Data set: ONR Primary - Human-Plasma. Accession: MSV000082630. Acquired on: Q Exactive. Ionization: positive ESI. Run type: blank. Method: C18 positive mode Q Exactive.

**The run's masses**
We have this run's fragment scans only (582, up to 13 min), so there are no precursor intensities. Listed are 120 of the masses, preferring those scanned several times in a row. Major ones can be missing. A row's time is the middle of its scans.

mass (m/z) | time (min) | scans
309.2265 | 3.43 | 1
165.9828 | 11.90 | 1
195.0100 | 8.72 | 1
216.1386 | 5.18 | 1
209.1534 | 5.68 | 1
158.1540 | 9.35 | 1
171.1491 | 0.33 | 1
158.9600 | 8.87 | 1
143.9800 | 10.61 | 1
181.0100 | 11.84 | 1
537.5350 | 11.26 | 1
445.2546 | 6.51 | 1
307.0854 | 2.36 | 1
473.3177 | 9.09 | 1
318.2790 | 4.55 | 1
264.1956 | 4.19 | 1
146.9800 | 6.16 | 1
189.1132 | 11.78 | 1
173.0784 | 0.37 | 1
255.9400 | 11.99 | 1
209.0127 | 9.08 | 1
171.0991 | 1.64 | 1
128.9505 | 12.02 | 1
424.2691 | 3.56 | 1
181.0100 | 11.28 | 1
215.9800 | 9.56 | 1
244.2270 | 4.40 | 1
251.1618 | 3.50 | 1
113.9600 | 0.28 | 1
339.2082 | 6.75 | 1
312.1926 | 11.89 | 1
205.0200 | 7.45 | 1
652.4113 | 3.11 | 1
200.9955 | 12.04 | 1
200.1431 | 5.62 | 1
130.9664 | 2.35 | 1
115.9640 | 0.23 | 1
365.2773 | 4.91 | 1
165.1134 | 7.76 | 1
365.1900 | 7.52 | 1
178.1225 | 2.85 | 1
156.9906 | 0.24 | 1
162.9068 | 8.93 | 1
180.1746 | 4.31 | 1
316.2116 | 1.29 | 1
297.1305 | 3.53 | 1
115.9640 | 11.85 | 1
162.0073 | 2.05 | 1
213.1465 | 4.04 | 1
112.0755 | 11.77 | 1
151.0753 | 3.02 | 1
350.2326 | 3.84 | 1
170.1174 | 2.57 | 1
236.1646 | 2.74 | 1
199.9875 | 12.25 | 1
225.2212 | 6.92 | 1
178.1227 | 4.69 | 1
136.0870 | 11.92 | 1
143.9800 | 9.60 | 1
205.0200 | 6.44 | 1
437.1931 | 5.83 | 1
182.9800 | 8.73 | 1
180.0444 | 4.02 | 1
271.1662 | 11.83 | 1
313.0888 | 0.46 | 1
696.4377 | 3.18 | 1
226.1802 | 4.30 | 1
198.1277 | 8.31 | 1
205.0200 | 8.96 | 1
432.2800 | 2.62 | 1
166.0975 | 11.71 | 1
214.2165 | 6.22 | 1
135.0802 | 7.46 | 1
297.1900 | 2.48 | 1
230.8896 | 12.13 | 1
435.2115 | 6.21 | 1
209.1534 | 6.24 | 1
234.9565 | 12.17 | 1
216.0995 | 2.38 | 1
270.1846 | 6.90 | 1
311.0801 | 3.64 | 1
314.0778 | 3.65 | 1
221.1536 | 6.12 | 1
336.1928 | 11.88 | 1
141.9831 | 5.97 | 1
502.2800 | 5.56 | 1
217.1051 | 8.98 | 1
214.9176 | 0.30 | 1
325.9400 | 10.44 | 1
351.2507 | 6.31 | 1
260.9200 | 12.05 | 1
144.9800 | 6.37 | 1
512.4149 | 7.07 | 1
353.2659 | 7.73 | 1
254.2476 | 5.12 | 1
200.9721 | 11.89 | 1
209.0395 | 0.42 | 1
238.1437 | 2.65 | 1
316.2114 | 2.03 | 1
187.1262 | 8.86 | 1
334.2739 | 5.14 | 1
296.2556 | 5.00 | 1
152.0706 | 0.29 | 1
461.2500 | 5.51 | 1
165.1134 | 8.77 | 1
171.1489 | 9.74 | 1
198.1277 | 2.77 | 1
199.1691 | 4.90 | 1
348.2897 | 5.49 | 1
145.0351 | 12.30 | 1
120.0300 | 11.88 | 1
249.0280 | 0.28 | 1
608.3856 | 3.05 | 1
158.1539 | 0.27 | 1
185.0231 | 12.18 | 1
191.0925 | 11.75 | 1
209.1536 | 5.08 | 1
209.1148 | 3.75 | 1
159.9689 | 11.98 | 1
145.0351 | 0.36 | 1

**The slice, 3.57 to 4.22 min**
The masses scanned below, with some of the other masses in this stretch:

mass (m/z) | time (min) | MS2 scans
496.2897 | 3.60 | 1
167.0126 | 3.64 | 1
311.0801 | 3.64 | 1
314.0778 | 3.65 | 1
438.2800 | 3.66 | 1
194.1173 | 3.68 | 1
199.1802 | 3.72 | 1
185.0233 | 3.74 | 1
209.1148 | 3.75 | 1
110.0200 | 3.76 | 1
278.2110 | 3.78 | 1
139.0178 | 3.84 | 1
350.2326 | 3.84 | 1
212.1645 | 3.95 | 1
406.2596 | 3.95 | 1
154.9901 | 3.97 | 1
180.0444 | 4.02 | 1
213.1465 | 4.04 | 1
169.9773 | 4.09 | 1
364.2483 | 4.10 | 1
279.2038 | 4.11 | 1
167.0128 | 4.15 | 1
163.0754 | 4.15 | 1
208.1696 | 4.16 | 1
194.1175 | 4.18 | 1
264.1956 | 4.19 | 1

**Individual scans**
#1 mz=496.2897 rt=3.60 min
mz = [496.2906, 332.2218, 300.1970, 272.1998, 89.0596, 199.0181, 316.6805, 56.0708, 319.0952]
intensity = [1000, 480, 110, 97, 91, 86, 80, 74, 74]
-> Best ion formula, uncertain: C26H42NO8+. A better scan would help confirm this.
Peak formulas, by exact mass: m/z 89.0596 C4H9O2+; m/z 272.1998 C18H26NO+; m/z 332.2218 C20H30NO3+ (loss of C6H12O5); m/z 496.2906 C26H42NO8+ precursor

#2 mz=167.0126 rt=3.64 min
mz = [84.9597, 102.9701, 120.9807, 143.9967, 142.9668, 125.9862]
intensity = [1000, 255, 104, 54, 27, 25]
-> Likely calcium adduct ion: CaC5H7N2O2+.

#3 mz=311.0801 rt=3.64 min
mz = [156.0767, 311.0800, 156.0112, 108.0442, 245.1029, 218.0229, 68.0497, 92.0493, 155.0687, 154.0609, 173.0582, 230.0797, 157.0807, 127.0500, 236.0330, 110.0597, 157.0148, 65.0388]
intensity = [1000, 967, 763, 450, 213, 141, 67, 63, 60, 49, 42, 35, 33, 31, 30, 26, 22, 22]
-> C12H14N4O4S, seen as [M+H]+. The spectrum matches Sulfadimethoxine, COc1cc(NS(=O)(=O)c2ccc(N)cc2)nc(OC)n1 (MSI level 2). Could also be Sulfadoxine (COc1ncnc(NS(=O)(=O)c2ccc(N)cc2)c1OC). Class: Benzenoids > Benzene and substituted derivatives.
Peak formulas, by exact mass: m/z 65.0388 C5H5+; m/z 92.0493 C6H6N+; m/z 108.0442 C6H6NO+; m/z 110.0597 C6H8NO+; m/z 127.0500 C5H7N2O2+ (loss of C7H8N2O2S); m/z 154.0609 C6H8N3O2+ (loss of C6H7NO2S); m/z 156.0112 C6H6NO2S+ (loss of C6H9N3O2); m/z 156.0767 C6H10N3O2+ (loss of C6H5NO2S); m/z 218.0229 C6H8N3O4S+ (loss of C6H7N); m/z 245.1029 C12H13N4O2+ (loss of H2O2S); m/z 311.0800 C12H15N4O4S+ precursor

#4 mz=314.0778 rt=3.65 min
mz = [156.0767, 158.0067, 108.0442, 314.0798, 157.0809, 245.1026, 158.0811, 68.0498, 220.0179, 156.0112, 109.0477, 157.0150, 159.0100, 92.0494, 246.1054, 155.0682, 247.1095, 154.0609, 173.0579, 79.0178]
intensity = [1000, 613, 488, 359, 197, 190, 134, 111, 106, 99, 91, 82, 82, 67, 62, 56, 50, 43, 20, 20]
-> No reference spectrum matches. Formula: undetermined. By mass alone: 158.0811 C7H12NO3+, 156.0767 C6H10N3O2+, 108.0442 C6H6NO+, 92.0494 C6H6N+, 68.0498 C4H6N+.

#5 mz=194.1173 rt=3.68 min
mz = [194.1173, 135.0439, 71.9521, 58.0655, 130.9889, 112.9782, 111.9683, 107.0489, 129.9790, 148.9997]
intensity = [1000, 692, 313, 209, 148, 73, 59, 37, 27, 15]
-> Ion C11H16NO2+, likely [M]+ of C11H16NO2; structure open.
Peak formulas, by exact mass: m/z 58.0655 C3H8N+ (loss of C8H8O2); m/z 107.0489 C7H7O+ (loss of C4H9NO); m/z 135.0439 C8H7O2+ (loss of C3H9N); m/z 194.1173 C11H16NO2+ precursor
Structure candidates for C11H16NO2 [M]+, most likely first: (4-carboxyphenyl)methyl-trimethylazanium, C[N+](C)(C)Cc1ccc(C(=O)O)cc1, p=48%; (3-carboxyphenyl)methyl-trimethylazanium, C[N+](C)(C)Cc1cccc(C(=O)O)c1, p=3%; not listed, p=49%

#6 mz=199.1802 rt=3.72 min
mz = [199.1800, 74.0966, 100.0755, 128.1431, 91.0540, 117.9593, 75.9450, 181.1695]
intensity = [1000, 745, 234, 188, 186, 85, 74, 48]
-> Ion C11H23N2O+, likely [M+H]+ of C11H22N2O; structure open. Likely class: Organic carbonic acids and derivatives.
Peak formulas, by exact mass: m/z 74.0966 C4H12N+ (loss of C7H11NO); m/z 91.0540 C7H7+; m/z 100.0755 C5H10NO+ (loss of C6H13N); m/z 128.1431 C8H18N+ (loss of C3H5NO); m/z 181.1695 C11H21N2+ (loss of H2O); m/z 199.1800 C11H23N2O+ precursor
Structure candidates for C11H22N2O [M+H]+, most likely first: 3-cyclohexyl-1,1-diethylurea, CCN(CC)C(=O)NC1CCCCC1, p=20%; not listed, p=80%

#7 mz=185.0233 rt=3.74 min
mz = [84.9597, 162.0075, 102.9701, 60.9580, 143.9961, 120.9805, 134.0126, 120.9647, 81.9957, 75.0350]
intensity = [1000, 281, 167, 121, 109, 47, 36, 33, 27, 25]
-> Likely calcium adduct ion: CaC5H9N2O3+.

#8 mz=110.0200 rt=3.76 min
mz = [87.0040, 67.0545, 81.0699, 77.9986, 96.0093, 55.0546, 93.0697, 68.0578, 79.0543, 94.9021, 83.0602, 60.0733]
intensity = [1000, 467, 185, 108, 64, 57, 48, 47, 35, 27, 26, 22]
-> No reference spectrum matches. Formula: undetermined.

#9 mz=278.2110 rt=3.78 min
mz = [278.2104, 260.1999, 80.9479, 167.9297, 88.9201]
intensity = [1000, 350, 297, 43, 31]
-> Ion C17H28NO2+, likely [M+H]+ of C17H27NO2; structure open.
Peak formulas, by exact mass: m/z 260.1999 C17H26NO+ (loss of H2O); m/z 278.2104 C17H28NO2+ precursor

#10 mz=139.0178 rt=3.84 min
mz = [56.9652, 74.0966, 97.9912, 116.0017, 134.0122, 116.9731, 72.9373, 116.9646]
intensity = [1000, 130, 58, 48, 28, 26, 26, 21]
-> Reads as inorganic or metal-containing ion.

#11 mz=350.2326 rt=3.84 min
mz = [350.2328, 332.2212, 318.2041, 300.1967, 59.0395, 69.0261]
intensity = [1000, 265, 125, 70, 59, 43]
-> The ion is C20H32NO4+.
Peak formulas, by exact mass: m/z 300.1967 C19H26NO2+; m/z 332.2212 C20H30NO3+ (loss of H2O); m/z 350.2328 C20H32NO4+ precursor
Structure candidates for C20H31NO4 [M+H]+, most likely first: COC1(C)C=CC2(CO)C3CC4OCOC4CC3CN3CCCC1C32, p=8%; COC(=CC=C1CC2C3CC(O)C(=O)CC3(CCN2C)C1)C(C)CO, p=3%; COC1=Cc2c(OC)cc(O)nc2C(O)CCCCCCCCCC1 (in silico), p=3%; not listed, p=86%

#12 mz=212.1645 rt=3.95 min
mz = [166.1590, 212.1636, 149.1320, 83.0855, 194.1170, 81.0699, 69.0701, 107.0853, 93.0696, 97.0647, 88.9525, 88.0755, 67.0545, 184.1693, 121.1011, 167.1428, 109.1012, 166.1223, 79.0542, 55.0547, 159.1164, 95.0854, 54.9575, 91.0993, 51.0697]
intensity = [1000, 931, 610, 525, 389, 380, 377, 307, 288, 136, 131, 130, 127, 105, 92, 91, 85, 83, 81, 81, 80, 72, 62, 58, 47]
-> The ion is C12H22NO2+.
Peak formulas, by exact mass: m/z 55.0547 C4H7+ (loss of C8H15NO2); m/z 67.0545 C5H7+ (loss of C7H15NO2); m/z 69.0701 C5H9+ (loss of C7H13NO2); m/z 79.0542 C6H7+ (loss of C6H15NO2); m/z 81.0699 C6H9+ (loss of C6H13NO2); m/z 83.0855 C6H11+ (loss of C6H11NO2); m/z 88.0755 C4H10NO+ (loss of C8H12O); m/z 93.0696 C7H9+ (loss of C5H13NO2); m/z 95.0854 C7H11+ (loss of C5H11NO2); m/z 97.0647 C6H9O+ (loss of C6H13NO); m/z 107.0853 C8H11+ (loss of C4H11NO2); m/z 109.1012 C8H13+ (loss of C4H9NO2); m/z 121.1011 C9H13+ (loss of C3H9NO2); m/z 149.1320 C11H17+ (loss of CH5NO2); m/z 159.1164 C12H15+ (loss of 2 H2O + NH3); m/z 166.1223 C10H16NO+ (loss of C2H6O); m/z 166.1590 C11H20N+ (loss of CH2O2); m/z 167.1428 C11H19O+ (loss of CH3NO); m/z 184.1693 C11H22NO+ (loss of CO); m/z 212.1636 C12H22NO2+ precursor

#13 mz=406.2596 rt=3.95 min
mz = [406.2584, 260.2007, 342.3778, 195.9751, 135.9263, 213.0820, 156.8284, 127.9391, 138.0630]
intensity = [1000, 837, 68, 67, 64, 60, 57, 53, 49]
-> Best ion formula, uncertain: C23H36NO5+. A better scan would help confirm this.
Peak formulas, by exact mass: m/z 260.2007 C17H26NO+ (loss of C6H10O4); m/z 406.2584 C23H36NO5+ precursor

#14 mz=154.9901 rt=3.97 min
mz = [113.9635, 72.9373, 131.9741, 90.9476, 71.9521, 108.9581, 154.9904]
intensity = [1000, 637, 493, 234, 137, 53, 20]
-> Reads as inorganic or metal-containing ion.

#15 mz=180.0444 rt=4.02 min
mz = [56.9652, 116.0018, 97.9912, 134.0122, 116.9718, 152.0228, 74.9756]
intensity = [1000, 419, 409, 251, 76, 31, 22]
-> Likely calcium adduct ion: CaC6H10N3O+.

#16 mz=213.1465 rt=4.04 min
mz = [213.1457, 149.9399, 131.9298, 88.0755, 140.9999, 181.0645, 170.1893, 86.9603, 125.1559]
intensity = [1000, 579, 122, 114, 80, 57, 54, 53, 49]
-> Reads as inorganic or metal-containing ion. A better scan would help confirm this.

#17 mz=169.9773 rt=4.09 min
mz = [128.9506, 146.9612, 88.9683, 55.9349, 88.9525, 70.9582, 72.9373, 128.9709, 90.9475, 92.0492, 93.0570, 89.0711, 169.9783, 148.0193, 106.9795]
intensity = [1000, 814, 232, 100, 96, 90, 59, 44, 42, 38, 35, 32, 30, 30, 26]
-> Reads as inorganic or metal-containing ion.

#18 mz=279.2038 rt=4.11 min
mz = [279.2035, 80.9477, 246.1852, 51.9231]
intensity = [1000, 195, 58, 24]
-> Best ion formula, uncertain: C14H28N2NaO2+. This ion alone may not settle the call.

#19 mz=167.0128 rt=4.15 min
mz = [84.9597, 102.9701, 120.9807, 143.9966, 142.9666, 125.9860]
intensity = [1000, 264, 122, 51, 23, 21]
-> Reads as inorganic or metal-containing ion.

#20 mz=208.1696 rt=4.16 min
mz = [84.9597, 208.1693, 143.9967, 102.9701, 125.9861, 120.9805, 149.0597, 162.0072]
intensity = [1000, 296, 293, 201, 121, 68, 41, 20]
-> Best ion formula, uncertain: C13H22NO+. A better scan would help confirm this. Much of the strong signal is not assigned to this ion.

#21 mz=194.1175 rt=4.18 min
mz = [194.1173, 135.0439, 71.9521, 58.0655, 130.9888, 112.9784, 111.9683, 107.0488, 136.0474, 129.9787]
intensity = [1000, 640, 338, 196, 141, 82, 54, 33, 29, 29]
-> Ion C11H16NO2+, likely [M]+ of C11H16NO2; structure open.
Peak formulas, by exact mass: m/z 58.0655 C3H8N+ (loss of C8H8O2); m/z 107.0488 C7H7O+ (loss of C4H9NO); m/z 135.0439 C8H7O2+ (loss of C3H9N); m/z 194.1173 C11H16NO2+ precursor
Structure candidates for C11H16NO2 [M]+, most likely first: (4-carboxyphenyl)methyl-trimethylazanium, C[N+](C)(C)Cc1ccc(C(=O)O)cc1, p=48%; (3-carboxyphenyl)methyl-trimethylazanium, C[N+](C)(C)Cc1cccc(C(=O)O)c1, p=3%; not listed, p=49%

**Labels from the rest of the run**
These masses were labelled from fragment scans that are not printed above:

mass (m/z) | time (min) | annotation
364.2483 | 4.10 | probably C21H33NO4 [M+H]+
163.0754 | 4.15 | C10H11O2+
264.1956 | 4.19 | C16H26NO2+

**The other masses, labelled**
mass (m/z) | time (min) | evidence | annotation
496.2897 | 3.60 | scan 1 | tentatively C26H42NO8+
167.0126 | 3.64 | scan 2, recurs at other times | probably a calcium adduct ion (perhaps background, or a peak's tail)
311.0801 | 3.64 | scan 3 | putatively Sulfadimethoxine or an isomer, C12H14N4O4S [M+H]+, often an added standard
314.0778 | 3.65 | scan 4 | unassigned
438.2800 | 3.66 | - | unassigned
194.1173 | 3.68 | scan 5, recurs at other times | probably C11H16NO2 [M]+ (perhaps background, or a peak's tail)
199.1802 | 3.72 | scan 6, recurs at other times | probably C11H22N2O [M+H]+ (perhaps background, or a peak's tail)
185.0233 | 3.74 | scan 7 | probably a calcium adduct ion
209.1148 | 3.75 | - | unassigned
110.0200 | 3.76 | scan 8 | unassigned
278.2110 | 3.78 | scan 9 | probably C17H27NO2 [M+H]+
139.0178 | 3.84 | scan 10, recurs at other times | probably an inorganic or metal-containing ion (perhaps background, or a peak's tail)
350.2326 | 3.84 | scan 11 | C20H32NO4+
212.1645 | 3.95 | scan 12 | C12H22NO2+
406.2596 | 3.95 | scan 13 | tentatively C23H36NO5+
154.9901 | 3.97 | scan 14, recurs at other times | probably an inorganic or metal-containing ion (perhaps background, or a peak's tail)
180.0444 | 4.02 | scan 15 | probably a calcium adduct ion
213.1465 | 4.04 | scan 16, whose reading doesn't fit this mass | unassigned
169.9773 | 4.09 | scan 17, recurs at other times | probably an inorganic or metal-containing ion (perhaps background, or a peak's tail)
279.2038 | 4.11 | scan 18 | tentatively C14H28N2NaO2+
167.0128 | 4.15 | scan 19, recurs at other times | probably an inorganic or metal-containing ion (perhaps background, or a peak's tail)
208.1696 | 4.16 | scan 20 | tentatively C13H22NO+ (the spectrum may be mixed)
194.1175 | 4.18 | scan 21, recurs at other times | probably C11H16NO2 [M]+ (perhaps background, or a peak's tail)